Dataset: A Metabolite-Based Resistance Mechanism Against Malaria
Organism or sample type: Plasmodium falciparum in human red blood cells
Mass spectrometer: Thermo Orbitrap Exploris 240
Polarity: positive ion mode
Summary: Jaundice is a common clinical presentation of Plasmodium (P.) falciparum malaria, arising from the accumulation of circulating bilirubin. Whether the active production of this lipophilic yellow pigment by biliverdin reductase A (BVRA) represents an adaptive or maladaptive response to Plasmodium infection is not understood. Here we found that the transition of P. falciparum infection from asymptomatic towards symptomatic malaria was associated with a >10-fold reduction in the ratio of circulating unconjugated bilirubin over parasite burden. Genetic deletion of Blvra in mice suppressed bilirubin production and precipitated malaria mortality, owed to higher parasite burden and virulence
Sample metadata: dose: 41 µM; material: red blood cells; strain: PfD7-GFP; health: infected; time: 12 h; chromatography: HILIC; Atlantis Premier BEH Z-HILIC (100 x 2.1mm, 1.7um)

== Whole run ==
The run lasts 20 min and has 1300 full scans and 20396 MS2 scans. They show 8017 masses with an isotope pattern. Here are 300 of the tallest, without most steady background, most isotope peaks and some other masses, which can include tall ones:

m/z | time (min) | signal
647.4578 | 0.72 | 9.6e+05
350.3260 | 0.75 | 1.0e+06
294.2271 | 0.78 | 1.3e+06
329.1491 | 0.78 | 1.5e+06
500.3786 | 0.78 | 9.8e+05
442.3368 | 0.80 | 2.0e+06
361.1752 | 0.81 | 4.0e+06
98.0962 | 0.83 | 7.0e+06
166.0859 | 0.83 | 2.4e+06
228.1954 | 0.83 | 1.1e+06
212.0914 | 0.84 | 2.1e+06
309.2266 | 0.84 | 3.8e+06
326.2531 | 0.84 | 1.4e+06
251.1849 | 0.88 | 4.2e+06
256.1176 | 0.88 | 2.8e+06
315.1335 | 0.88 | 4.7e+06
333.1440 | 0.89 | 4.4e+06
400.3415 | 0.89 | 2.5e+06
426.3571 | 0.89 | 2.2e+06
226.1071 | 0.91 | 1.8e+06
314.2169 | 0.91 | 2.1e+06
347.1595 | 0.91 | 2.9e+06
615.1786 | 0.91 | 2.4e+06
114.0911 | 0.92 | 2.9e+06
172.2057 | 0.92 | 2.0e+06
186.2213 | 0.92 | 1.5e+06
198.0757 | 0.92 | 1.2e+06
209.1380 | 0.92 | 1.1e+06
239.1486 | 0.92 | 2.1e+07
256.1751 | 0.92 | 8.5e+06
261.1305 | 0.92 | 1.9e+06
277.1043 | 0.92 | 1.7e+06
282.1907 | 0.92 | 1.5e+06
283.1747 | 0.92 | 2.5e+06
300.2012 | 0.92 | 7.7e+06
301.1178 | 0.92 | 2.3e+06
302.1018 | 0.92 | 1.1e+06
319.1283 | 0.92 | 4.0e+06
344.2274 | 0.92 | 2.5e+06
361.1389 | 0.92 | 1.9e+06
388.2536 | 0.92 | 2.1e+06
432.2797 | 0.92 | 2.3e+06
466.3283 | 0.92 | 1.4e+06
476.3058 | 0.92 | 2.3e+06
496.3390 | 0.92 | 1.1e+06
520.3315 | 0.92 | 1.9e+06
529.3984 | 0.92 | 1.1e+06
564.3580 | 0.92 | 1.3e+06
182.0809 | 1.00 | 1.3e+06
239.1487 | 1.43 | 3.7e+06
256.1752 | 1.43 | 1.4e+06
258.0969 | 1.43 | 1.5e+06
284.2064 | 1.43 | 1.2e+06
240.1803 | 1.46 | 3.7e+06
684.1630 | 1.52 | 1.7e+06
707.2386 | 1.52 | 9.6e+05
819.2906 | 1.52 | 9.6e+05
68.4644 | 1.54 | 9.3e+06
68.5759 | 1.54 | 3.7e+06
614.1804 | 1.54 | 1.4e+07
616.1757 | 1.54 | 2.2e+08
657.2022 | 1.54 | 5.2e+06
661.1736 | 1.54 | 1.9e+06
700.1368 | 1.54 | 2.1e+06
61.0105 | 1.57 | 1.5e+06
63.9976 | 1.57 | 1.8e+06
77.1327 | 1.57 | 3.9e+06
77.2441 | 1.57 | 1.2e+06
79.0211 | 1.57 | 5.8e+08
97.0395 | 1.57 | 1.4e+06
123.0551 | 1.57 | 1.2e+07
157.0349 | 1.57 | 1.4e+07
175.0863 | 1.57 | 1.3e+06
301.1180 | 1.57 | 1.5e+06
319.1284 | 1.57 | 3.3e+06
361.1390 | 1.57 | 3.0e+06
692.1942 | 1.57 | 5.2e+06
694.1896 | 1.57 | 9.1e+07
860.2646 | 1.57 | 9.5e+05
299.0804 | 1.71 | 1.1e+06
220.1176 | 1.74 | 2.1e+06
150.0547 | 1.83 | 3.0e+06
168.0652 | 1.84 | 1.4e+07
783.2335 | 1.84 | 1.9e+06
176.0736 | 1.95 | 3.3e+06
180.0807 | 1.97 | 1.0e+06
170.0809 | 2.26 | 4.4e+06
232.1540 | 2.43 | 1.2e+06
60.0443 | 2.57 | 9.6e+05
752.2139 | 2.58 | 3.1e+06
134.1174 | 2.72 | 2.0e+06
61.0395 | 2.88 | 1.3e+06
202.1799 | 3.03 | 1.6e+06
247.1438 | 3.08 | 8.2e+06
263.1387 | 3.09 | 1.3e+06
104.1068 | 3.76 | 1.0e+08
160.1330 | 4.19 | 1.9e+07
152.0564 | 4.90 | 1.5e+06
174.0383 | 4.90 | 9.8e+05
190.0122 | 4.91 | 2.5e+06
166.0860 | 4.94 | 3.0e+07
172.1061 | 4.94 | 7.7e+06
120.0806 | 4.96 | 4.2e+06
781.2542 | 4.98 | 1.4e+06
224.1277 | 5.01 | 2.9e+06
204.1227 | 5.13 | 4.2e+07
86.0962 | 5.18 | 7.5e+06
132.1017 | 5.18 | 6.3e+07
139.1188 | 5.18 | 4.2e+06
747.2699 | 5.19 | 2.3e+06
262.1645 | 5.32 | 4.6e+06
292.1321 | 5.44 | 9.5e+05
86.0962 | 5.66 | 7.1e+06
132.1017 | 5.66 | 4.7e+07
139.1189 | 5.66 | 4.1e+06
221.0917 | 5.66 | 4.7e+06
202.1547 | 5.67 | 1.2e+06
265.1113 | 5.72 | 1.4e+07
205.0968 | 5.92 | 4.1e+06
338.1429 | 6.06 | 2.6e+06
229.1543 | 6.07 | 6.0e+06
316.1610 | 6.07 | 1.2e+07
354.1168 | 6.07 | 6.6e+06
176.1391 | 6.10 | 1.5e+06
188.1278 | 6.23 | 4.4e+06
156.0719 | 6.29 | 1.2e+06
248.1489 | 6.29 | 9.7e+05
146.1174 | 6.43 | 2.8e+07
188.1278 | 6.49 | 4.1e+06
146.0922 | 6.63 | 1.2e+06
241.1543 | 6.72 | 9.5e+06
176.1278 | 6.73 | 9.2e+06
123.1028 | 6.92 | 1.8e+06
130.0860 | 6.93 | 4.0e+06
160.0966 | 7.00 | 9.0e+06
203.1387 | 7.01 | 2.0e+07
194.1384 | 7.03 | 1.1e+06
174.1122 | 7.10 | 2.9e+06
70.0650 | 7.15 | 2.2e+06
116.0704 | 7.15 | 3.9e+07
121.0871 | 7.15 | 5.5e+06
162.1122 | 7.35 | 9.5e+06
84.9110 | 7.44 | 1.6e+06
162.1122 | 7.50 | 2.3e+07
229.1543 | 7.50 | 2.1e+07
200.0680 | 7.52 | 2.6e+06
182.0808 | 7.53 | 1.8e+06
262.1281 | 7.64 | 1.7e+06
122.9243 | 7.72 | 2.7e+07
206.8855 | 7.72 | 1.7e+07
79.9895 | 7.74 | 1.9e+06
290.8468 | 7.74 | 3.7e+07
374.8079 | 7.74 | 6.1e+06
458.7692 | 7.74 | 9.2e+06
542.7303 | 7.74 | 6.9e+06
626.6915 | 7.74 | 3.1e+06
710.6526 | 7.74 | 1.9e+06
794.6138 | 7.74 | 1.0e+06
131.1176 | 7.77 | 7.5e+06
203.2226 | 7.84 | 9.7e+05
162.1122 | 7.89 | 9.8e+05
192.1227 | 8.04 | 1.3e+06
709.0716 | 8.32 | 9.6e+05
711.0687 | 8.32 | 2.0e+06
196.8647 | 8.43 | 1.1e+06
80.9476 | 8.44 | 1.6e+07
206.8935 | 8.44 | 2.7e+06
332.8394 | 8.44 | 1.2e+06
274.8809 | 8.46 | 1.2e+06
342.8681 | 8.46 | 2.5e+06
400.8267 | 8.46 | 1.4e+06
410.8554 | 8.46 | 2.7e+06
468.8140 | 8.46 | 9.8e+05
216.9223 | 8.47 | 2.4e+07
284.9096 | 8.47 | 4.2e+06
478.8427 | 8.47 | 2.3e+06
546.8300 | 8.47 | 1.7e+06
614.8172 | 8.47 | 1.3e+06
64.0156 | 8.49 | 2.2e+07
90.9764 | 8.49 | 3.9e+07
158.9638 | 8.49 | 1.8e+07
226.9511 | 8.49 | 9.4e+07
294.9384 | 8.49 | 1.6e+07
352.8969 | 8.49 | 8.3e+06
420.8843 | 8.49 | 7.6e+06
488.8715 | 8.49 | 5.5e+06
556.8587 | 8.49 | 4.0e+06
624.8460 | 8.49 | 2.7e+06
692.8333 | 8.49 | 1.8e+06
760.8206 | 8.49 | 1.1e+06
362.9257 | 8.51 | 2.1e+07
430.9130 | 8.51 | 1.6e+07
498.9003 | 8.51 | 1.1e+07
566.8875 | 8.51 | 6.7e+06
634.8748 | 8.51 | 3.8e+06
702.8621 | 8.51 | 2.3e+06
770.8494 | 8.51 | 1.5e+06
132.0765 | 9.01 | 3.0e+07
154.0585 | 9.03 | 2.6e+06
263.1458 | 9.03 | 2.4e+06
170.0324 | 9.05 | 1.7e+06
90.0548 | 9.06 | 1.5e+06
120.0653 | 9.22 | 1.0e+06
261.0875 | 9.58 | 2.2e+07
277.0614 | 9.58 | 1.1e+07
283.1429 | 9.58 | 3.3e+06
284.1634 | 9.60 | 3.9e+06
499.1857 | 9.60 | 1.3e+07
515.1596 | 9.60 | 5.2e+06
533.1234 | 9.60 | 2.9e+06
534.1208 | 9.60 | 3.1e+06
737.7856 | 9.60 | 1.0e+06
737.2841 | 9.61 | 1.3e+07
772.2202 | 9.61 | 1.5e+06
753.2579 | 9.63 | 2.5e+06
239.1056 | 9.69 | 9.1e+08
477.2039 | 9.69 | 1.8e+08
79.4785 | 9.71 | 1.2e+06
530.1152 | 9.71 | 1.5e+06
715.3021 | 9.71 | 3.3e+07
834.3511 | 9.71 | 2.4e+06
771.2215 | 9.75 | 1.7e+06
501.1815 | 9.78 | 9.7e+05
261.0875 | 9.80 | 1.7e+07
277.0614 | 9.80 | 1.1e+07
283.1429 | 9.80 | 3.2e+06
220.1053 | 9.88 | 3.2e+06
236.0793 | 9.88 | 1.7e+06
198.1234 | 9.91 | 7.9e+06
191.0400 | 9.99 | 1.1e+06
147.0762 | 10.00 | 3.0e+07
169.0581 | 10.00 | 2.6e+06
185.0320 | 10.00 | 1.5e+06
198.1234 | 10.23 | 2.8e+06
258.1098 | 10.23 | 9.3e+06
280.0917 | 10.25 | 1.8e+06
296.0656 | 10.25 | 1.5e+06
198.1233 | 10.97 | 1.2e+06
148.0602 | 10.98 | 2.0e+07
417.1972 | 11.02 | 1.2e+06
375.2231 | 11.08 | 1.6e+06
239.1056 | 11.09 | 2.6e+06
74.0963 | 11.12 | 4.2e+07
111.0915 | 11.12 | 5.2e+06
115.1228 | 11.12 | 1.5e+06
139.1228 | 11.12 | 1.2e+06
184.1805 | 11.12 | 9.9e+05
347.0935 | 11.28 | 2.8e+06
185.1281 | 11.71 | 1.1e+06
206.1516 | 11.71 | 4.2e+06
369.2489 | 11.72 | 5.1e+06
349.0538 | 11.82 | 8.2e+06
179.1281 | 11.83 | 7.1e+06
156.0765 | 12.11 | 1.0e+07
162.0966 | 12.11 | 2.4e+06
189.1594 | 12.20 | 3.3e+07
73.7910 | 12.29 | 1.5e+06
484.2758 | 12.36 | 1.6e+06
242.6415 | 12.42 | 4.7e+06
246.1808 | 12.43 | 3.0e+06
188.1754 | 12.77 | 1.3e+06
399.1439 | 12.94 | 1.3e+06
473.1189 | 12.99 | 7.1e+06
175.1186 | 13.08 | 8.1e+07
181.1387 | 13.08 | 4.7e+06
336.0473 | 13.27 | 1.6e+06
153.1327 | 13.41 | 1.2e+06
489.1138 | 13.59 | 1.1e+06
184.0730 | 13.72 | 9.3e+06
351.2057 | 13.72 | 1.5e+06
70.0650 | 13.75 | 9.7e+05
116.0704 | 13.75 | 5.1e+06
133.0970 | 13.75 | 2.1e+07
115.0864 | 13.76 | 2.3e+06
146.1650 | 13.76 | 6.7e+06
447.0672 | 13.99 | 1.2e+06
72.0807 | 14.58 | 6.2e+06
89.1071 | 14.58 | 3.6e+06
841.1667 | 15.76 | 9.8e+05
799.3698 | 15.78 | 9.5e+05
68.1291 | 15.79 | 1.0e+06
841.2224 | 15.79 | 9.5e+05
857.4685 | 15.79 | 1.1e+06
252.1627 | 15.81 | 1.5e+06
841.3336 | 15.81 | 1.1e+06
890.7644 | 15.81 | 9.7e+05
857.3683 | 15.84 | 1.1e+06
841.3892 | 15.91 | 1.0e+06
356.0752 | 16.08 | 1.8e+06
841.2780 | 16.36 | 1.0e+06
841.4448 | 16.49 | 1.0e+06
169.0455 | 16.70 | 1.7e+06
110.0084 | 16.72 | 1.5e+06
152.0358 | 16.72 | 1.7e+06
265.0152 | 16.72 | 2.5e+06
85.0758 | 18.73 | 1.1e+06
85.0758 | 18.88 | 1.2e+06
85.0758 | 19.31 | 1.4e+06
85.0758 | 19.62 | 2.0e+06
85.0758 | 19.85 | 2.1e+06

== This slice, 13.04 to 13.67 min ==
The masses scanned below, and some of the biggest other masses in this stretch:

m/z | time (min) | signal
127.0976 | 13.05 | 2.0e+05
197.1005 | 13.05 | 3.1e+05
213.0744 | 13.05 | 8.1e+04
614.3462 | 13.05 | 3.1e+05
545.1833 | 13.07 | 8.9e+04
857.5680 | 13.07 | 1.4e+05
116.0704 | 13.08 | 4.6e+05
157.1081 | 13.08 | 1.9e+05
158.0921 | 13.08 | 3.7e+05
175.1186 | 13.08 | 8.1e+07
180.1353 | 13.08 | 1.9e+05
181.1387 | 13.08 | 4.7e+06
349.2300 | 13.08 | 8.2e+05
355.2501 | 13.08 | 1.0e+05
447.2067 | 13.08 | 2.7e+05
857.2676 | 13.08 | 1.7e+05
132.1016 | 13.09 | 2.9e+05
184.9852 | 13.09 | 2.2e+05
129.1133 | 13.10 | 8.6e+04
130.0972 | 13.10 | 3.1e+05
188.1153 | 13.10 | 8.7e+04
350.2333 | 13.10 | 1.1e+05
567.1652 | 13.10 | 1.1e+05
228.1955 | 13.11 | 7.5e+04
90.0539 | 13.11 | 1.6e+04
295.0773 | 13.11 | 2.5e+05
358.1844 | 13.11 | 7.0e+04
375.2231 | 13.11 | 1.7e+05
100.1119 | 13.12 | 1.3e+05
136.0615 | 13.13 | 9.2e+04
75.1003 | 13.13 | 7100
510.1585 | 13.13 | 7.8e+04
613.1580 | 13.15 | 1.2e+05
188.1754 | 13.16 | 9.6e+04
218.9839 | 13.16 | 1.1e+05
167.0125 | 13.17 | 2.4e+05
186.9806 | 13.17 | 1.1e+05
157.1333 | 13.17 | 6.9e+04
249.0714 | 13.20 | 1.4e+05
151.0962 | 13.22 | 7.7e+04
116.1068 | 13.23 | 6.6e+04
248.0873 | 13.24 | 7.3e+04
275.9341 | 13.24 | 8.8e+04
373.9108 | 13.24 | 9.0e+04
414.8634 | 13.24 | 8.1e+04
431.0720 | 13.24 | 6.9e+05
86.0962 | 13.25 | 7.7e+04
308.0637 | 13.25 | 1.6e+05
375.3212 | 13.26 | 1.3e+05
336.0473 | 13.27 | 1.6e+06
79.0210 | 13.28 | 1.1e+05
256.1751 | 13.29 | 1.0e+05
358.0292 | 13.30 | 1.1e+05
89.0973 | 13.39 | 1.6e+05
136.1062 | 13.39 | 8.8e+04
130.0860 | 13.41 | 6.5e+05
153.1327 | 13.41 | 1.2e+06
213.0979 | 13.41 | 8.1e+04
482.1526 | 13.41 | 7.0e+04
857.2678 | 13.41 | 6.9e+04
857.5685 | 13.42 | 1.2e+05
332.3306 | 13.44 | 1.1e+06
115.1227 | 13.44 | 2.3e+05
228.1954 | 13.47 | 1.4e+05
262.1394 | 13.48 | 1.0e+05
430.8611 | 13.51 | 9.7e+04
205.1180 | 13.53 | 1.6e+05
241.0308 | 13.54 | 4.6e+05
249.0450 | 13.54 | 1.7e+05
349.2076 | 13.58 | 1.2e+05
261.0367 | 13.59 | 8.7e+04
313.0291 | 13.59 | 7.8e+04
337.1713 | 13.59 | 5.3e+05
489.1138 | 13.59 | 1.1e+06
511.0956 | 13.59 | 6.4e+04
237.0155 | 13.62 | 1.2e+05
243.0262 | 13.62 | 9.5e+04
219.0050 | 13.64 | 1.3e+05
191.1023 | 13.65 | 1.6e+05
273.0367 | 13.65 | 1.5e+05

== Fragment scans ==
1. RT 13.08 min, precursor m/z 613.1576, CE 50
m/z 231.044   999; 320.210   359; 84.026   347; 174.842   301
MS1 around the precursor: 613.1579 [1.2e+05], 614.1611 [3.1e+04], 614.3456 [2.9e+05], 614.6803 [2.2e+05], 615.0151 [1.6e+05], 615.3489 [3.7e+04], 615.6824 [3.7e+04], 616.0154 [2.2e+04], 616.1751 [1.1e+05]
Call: Best ion formula, uncertain: C21H34NaO19+.

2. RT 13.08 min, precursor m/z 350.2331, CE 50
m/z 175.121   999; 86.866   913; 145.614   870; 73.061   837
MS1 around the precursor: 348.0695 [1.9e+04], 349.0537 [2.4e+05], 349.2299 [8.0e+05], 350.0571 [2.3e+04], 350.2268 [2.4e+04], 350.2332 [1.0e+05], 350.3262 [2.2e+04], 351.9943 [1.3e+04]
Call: Ion formula C12H29N8O4+; adduct and structure open. What was isolated is the M+1 isotope of that ion.

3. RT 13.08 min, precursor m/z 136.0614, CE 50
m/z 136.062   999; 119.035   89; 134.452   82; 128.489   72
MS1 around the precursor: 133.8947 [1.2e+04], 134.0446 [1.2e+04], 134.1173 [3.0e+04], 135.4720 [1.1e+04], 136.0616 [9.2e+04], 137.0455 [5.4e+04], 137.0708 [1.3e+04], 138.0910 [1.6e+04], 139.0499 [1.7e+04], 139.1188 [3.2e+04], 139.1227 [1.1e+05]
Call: Ion formula C5H6N5+; adduct and structure open. This scan alone may not settle the call.

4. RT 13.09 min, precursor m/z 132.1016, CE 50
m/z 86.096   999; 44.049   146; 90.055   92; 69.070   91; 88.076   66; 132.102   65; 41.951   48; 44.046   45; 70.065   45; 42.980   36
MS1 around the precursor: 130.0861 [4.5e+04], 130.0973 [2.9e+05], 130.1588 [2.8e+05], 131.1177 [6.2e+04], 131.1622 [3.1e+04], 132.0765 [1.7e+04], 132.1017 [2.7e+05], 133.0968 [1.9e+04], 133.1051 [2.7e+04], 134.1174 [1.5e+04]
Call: Tentatively Leucine, CC(C)CC(N)C(=O)O or a related isomer (C6H13NO2, [M+H]+). Class: Carboxylic acids and derivatives.
Peaks: 44.049: C2H6N+ (loss of C4H8O2); 69.070: C5H9+ (loss of CH5NO2); 70.065: C4H8N+ (loss of C2H6O2); 86.096: C5H12N+ (loss of CH2O2); 88.076: C4H10NO+ (loss of C2H4O); 90.055: C3H8NO2+ (loss of C3H6); 132.102: C6H14NO2+ (precursor)
Ranked candidates for C6H13NO2 [M+H]+: Leucine, CC(C)CC(N)C(=O)O 29%; Isoleucine, CCC(C)C(N)C(=O)O 10%; something else 61%

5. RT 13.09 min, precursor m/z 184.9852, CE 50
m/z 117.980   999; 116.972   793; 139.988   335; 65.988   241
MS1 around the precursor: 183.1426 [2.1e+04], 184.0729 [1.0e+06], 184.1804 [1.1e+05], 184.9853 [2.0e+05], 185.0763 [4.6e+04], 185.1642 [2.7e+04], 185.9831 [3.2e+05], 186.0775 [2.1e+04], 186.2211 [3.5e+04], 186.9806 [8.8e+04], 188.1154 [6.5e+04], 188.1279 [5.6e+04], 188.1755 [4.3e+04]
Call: Likely inorganic or metal-containing ion.

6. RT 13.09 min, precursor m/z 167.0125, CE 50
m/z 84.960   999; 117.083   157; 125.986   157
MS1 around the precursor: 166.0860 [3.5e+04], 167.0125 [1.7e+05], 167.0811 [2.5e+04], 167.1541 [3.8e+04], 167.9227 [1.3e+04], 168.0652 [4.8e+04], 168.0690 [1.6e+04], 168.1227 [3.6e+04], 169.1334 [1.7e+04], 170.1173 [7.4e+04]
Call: Likely inorganic or metal-containing ion. This scan alone may not settle the call.

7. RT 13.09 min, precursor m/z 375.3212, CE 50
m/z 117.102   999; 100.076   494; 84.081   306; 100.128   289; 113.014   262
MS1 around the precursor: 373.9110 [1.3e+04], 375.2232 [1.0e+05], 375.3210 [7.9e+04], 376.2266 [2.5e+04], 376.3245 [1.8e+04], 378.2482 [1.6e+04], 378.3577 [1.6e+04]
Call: Best ion formula, uncertain: C20H43N2O4+. The spectrum may be mixed.
Peaks: 84.081: C5H10N+; 100.076: C5H10NO+; 117.102: C5H13N2O+

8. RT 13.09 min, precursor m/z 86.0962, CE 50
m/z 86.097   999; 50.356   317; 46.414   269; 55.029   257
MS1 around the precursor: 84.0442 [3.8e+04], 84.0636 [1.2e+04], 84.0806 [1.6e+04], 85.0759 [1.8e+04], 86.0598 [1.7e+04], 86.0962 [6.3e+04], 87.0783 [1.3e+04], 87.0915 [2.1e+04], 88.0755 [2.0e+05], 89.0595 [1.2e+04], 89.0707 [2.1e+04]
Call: Ion formula C5H12N+; adduct and structure open. This scan alone may not settle the call.

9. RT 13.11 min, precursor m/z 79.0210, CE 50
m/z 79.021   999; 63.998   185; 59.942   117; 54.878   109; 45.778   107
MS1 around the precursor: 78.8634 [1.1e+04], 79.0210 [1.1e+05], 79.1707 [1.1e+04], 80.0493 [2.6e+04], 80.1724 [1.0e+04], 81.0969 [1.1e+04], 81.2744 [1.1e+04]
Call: Ion formula C2H7OS+; adduct and structure open. This scan alone may not settle the call.

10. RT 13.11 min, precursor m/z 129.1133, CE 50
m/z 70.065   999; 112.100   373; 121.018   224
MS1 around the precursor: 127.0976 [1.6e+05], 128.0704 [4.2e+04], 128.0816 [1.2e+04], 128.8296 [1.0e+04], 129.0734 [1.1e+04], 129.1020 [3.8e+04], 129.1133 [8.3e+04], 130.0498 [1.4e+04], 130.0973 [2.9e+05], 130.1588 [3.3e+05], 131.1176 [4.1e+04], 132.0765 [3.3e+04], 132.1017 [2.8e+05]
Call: Ion formula C5H13N4+; adduct and structure open.
Peaks: 70.065: C4H8N+ (loss of CH5N3)

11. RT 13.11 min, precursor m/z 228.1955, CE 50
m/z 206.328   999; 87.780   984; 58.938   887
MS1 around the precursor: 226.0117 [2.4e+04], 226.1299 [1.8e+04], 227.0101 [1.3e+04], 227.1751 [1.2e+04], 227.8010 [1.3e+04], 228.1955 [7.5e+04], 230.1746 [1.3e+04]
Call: Ion formula C13H26NO2+; adduct and structure open. This scan alone may not settle the call. Much of the strong signal is not assigned to this ion.

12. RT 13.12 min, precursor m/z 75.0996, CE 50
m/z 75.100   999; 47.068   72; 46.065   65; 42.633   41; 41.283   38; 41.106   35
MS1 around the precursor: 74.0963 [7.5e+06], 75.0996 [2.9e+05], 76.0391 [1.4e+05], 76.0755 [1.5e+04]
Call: Ion formula C4H12N+; adduct and structure open. What was isolated is the M+1 isotope of that ion.

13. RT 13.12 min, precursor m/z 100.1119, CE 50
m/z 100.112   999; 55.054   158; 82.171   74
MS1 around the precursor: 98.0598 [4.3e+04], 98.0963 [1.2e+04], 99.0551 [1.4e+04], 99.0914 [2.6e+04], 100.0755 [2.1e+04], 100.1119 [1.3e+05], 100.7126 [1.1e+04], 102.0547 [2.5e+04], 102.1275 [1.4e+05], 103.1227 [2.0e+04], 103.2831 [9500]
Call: Ion formula C6H14N+; adduct and structure open. This scan alone may not settle the call.
Peaks: 55.054: C4H7+ (loss of C2H7N); 100.112: C6H14N+ (precursor)

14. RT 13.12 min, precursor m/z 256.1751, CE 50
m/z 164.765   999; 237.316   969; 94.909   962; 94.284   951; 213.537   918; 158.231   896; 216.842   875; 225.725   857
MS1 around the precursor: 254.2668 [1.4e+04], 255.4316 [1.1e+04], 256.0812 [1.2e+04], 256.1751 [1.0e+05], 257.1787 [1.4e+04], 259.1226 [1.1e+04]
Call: Best ion formula, uncertain: C10H26NO6+. This ion alone may not settle the call. Much of the strong signal is not assigned to this ion.

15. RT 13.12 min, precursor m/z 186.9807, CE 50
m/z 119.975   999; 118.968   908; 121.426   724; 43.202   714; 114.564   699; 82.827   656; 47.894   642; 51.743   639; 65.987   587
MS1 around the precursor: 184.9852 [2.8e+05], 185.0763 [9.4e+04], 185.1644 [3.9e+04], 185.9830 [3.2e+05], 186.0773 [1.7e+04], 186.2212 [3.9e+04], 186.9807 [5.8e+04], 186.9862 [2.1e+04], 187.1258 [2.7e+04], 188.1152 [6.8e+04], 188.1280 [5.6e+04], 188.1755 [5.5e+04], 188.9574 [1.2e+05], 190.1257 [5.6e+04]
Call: Likely inorganic or metal-containing ion. This scan alone may not settle the call.

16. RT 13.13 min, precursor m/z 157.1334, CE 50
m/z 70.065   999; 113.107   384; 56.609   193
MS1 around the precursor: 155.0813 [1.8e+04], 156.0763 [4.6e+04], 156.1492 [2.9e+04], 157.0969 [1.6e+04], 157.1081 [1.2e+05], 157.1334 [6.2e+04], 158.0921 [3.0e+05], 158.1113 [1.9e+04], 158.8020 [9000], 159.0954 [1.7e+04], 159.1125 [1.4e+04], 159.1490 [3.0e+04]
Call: Likely formula C8H16N2O ([M+H]+, ion C8H17N2O+). The spectrum may be mixed.
Peaks: 70.065: C4H8N+ (loss of C4H9NO); 113.107: C6H13N2+ (loss of C2H4O)

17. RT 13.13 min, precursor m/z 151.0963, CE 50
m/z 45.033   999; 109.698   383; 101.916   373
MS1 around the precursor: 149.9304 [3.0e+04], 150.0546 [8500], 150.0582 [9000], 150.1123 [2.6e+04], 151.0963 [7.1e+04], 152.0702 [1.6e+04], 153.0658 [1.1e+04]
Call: Likely Triethylene glycol, OCCOCCOCCO (C6H14O4, [M+H]+). Class: Organooxygen compounds. This scan alone may not settle the call.
Peaks: 45.033: C2H5O+
Ranked candidates for C6H14O4 [M+H]+: Triethylene glycol, OCCOCCOCCO 72%; something else 28%

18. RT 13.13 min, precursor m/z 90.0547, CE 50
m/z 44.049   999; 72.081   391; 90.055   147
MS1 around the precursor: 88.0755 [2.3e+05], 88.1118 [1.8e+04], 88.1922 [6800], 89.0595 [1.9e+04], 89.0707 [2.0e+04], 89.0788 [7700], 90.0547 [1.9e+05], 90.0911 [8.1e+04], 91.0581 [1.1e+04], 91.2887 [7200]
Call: Tentatively Alanine, CC(N)C(=O)O (C3H7NO2, [M+H]+). Class: Carboxylic acids and derivatives.
Peaks: 44.049: C2H6N+ (loss of CH2O2); 90.055: C3H8NO2+ (precursor)
Ranked candidates for C3H7NO2 [M+H]+: Alanine, CC(N)C(=O)O 51%; Sarcosine, CNCC(=O)O 13%; something else 36%

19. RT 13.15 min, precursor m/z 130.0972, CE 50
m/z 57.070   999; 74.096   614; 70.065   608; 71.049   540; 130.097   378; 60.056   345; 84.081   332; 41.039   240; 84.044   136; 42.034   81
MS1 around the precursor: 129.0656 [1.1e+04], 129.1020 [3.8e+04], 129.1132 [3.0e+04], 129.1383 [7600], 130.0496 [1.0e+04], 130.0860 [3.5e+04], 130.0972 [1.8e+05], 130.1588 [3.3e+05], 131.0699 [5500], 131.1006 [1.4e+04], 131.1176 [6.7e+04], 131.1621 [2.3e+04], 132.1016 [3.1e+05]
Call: Ion formula C5H12N3O+; adduct and structure open. Possibly formed in the source.
Peaks: 41.039: C3H5+ (loss of C2H7N3O); 42.034: C2H4N+ (loss of C3H8N2O); 57.070: C4H9+ (loss of CH3N3O); 70.065: C4H8N+ (loss of CH4N2O); 71.049: C4H7O+ (loss of CH5N3); 74.096: C4H12N+ (loss of CN2O); 84.044: C4H6NO+ (loss of CH6N2); 130.097: C5H12N3O+ (precursor)

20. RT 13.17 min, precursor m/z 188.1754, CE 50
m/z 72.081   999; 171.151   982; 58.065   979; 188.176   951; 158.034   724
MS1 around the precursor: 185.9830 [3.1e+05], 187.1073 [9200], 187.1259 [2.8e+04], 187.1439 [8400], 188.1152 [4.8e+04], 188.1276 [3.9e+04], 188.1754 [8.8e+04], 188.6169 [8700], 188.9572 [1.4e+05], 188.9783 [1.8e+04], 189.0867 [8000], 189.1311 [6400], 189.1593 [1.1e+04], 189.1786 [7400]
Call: Tentatively N1-Acetylspermidine, CC(=O)NCCCNCCCCN or a related isomer (C9H21N3O, [M+H]+). Class: Carboxylic acids and derivatives. The spectrum may be mixed.
Peaks: 58.065: C3H8N+; 72.081: C4H10N+; 188.176: C9H22N3O+ (precursor)
Ranked candidates for C9H21N3O [M+H]+: N1-Acetylspermidine, CC(=O)NCCCNCCCCN 35%; N8-Acetylspermidine, CC(=O)NCCCCNCCCN 5%; something else 60%

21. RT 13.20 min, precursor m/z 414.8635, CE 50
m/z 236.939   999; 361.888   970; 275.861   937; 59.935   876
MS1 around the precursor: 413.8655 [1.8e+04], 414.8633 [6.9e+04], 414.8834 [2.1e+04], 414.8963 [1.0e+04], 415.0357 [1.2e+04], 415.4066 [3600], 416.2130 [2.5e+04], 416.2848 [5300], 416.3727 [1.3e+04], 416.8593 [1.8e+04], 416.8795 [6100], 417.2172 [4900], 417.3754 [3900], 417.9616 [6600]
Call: Likely inorganic or metal-containing ion.

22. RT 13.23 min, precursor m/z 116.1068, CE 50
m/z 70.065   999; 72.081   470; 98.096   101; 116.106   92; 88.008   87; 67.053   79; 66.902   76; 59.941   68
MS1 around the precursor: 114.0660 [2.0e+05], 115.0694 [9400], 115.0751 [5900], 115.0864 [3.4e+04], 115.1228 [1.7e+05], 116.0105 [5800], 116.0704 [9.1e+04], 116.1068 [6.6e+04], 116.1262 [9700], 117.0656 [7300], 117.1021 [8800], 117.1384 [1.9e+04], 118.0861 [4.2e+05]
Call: Ion formula C6H14NO+; adduct and structure open. This scan alone may not settle the call. The spectrum may be mixed.
Peaks: 70.065: C4H8N+ (loss of C2H6O); 72.081: C4H10N+ (loss of C2H4O); 98.096: C6H12N+ (loss of H2O); 116.106: C6H14NO+ (precursor)

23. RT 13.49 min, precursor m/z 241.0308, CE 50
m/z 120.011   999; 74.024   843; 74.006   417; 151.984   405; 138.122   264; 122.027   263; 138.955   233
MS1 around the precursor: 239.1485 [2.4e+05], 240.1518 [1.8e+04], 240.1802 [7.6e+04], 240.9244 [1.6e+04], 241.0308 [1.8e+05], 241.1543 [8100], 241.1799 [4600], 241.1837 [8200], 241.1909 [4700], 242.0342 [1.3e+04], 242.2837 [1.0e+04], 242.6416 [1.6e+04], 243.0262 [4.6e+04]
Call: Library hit: Cystine; C6H12N2O4S2; [M+H]+; NC(CSSCC(N)C(=O)O)C(=O)O. Class: Organic acids and derivatives / Carboxylic acids and derivatives.
Peaks: 74.006: C2H4NS+; 74.024: C2H4NO2+; 120.011: C3H6NO2S+; 122.027: C3H8NO2S+; 151.984: C3H6NO2S2+ (loss of C3H7NO2)

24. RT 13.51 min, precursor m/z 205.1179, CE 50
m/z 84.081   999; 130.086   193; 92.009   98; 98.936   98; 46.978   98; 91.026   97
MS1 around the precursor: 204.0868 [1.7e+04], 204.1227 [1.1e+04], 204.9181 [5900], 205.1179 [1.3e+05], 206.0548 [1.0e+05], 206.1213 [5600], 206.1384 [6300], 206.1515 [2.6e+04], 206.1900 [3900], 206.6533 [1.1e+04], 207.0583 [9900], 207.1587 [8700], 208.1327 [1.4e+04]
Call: Ion formula C8H17N2O4+; adduct and structure open. Class: Carboxylic acids and derivatives.
Peaks: 84.081: C5H10N+; 130.086: C6H12NO2+ (loss of C2H5NO2)
Ranked candidates for C8H16N2O4 [M+H]+: CML - carboxymethyl lysine, NC(CCCCNCC(=O)O)C(=O)O 15%; something else 85%

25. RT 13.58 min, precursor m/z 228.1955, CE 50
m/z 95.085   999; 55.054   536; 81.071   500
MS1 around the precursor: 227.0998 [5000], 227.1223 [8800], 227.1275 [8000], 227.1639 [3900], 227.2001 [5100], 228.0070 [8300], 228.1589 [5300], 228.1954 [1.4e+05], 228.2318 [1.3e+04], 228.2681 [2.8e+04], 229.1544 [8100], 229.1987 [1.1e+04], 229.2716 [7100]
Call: Ion formula C13H26NO2+; adduct and structure open.
Peaks: 55.054: C4H7+; 81.071: C6H9+; 95.085: C7H11+
Ranked candidates for C13H22O2 [M+NH4]+: Neryl propionate, CCC(=O)OCC=C(C)CCC=C(C)C 35%; something else 65%

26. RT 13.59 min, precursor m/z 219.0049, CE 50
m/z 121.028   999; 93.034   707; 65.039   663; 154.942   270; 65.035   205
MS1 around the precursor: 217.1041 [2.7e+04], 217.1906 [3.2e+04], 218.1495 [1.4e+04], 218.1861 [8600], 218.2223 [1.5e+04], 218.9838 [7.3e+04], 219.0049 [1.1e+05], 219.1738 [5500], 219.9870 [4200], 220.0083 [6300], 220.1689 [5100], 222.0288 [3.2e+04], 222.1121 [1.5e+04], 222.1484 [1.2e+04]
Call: Ion formula C7H8O6P+; adduct and structure open.
Peaks: 65.039: C5H5+; 93.034: C6H5O+; 121.028: C7H5O2+ (loss of H3PO4)
Ranked candidates for C7H7O6P [M+H]+: phosphono (E)-3-(furan-2-yl)prop-2-enoate, O=C(C=Cc1ccco1)OP(=O)(O)O 15%; something else 85%

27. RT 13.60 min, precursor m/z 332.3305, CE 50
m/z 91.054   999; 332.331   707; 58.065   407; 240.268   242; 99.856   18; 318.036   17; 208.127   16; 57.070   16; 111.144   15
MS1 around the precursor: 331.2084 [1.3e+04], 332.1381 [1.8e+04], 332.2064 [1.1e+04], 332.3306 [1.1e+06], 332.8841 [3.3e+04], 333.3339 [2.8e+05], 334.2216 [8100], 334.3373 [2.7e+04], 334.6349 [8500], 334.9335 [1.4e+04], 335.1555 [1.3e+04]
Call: [M]+ of C23H42N: Benzyl-dimethyl-tetradecylammonium, CCCCCCCCCCCCCC[N+](C)(C)Cc1ccccc1, or an isomer much like it. Class: Benzene and substituted derivatives.
Peaks: 58.065: C3H8N+; 91.054: C7H7+; 240.268: C16H34N+ (loss of C7H8); 332.331: C23H42N+ (precursor)

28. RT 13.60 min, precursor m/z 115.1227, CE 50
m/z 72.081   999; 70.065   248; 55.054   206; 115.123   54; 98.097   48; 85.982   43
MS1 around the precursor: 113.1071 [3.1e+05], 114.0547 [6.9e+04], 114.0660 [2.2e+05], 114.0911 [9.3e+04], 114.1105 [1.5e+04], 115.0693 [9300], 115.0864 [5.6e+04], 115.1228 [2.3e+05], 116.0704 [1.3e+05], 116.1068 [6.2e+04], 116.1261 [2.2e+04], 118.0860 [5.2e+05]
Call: Likely formula C6H14N2 ([M+H]+, ion C6H15N2+).
Peaks: 55.054: C4H7+ (loss of C2H8N2); 70.065: C4H8N+ (loss of C2H7N); 72.081: C4H10N+ (loss of C2H5N); 98.097: C6H12N+ (loss of NH3); 115.123: C6H15N2+ (precursor)
Ranked candidates for C6H14N2 [M+H]+: 2,4,5-trimethylimidazolidine, CC1NC(C)C(C)N1 5%; 2-methyl-1,3-diazepane, CC1NCCCCN1 4%; N'-ethenylbutane-1,4-diamine, C=CNCCCCN 4%; 2-(aziridin-1-yl)-2-methylpropan-1-amine, CC(C)(CN)N1CC1 3%; something else 84%

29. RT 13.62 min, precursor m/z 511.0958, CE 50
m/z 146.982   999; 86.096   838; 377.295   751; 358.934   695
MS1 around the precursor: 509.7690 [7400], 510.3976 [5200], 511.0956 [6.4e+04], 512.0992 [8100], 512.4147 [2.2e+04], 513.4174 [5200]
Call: Likely Citicoline, C[N+](C)(C)CCOP(=O)(O)OP(=O)([O-])OCC1OC(n2ccc(N)nc2=O)C(O)C1O (C14H26N4O11P2, [M+Na]+).
Peaks: 86.096: C5H12N+
Ranked candidates for C14H26N4O11P2 [M+Na]+: Citicoline, C[N+](C)(C)CCOP(=O)(O)OP(=O)([O-])OCC1OC(n2ccc(N)nc2=O)C(O)C1O 90%; something else 10%

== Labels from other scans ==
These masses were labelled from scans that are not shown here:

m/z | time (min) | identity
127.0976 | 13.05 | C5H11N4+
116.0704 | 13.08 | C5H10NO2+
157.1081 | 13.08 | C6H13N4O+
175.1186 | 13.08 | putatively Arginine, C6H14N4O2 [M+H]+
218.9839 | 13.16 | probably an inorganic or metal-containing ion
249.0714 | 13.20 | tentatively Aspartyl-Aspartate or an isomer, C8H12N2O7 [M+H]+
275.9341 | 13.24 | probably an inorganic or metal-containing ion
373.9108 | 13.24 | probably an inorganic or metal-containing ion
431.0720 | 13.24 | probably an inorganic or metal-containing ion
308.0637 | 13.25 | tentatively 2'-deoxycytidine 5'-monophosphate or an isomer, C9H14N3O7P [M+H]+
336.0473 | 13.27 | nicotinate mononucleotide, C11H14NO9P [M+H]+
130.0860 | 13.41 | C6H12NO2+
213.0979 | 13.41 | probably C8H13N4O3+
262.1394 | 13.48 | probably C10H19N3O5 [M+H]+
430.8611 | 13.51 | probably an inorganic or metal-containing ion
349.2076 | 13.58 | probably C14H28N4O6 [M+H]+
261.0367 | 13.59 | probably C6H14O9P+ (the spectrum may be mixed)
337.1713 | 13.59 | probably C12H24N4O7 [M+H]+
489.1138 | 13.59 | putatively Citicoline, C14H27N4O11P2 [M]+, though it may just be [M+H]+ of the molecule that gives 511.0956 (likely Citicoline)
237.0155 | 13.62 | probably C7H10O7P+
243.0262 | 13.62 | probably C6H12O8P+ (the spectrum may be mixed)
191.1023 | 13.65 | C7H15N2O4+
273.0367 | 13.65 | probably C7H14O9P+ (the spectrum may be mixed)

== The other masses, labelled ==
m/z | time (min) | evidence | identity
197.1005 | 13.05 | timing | probably [M+Na]+ of the molecule that gives 175.1186 (putatively Arginine)
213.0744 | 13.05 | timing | probably [M+K]+ of the molecule that gives 175.1186 (putatively Arginine)
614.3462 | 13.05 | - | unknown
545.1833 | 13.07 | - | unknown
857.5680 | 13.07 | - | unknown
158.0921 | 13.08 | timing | probably [M+H-NH3]+ of the molecule that gives 175.1186 (putatively Arginine)
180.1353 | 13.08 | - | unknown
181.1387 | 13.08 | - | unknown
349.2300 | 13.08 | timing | probably [2M+H]+ of the molecule that gives 175.1186 (putatively Arginine)
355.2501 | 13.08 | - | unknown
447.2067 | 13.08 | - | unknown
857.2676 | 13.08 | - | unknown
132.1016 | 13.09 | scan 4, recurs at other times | tentatively Leucine or an isomer, C6H13NO2 [M+H]+ (perhaps background, or a peak's tail)
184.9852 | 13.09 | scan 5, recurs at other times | probably an inorganic or metal-containing ion (perhaps background, or a peak's tail)
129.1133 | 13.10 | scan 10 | C5H13N4+
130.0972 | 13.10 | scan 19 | C5H12N3O+
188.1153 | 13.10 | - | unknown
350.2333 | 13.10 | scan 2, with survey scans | probably an isotope peak of 349.2300
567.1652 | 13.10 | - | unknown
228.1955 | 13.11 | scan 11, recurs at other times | probably C13H26NO2+ (the spectrum may be mixed) (perhaps background, or a peak's tail)
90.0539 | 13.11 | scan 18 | tentatively Alanine, C3H7NO2 [M+H]+
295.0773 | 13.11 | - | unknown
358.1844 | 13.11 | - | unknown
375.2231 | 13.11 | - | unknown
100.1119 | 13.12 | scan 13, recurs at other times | probably C6H14N+ (perhaps background, or a peak's tail)
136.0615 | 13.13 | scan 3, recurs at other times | probably C5H6N5+ (perhaps background, or a peak's tail)
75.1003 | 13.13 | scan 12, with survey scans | probably an isotope peak of 74.0974
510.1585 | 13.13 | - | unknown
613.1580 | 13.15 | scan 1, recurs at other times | tentatively C21H34NaO19+ (perhaps background, or a peak's tail)
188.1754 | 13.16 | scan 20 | tentatively N1-Acetylspermidine or an isomer, C9H21N3O [M+H]+ (the spectrum may be mixed)
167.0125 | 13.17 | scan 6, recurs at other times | probably an inorganic or metal-containing ion (perhaps background, or a peak's tail)
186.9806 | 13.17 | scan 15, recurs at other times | probably an inorganic or metal-containing ion (perhaps background, or a peak's tail)
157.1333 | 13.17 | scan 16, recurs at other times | probably C8H16N2O [M+H]+ (the spectrum may be mixed) (perhaps background, or a peak's tail)
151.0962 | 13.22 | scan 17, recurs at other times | likely Triethylene glycol, C6H14O4 [M+H]+, usually a lab contaminant (perhaps background, or a peak's tail)
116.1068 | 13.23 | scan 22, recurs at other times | probably C6H14NO+ (the spectrum may be mixed) (perhaps background, or a peak's tail)
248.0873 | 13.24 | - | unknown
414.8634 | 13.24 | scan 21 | probably an inorganic or metal-containing ion
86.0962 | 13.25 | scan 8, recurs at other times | probably C5H12N+ (perhaps background, or a peak's tail)
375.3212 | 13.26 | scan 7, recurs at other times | tentatively C20H43N2O4+ (the spectrum may be mixed) (perhaps background, or a peak's tail)
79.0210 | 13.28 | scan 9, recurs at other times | probably C2H7OS+ (perhaps background, or a peak's tail)
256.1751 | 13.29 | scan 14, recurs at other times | tentatively C10H26NO6+ (the spectrum may be mixed) (perhaps background, or a peak's tail)
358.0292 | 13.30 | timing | probably [M+Na]+ of the molecule that gives 336.0473 (nicotinate mononucleotide)
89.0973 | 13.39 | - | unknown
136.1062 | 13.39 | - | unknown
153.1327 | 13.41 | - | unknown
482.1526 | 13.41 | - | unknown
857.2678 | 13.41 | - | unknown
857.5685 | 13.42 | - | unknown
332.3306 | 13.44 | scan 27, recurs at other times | Benzyl-dimethyl-tetradecylammonium or an isomer, C23H42N [M]+, usually a lab contaminant (perhaps background, or a peak's tail)
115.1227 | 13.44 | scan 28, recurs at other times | probably C6H14N2 [M+H]+ (perhaps background, or a peak's tail)
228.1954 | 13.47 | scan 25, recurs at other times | C13H26NO2+ (perhaps background, or a peak's tail)
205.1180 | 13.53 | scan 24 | C8H17N2O4+
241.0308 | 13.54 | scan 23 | putatively Cystine, C6H12N2O4S2 [M+H]+
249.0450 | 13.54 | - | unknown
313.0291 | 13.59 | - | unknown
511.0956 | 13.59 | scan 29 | likely Citicoline, C14H26N4O11P2 [M+Na]+
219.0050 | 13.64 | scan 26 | C7H8O6P+

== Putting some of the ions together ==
- At 13.08 min, 5 masses probably come from one molecule, putatively Arginine (C6H14N4O2): 175.1186 [M+H]+, 197.1005 [M+Na]+, 213.0744 [M+K]+, 349.2300 [2M+H]+ and 158.0921 [M+H-NH3]+.
- At 13.27 min, 2 masses probably come from one molecule, nicotinate mononucleotide (C11H14NO9P): 336.0473 [M+H]+ and 358.0292 [M+Na]+.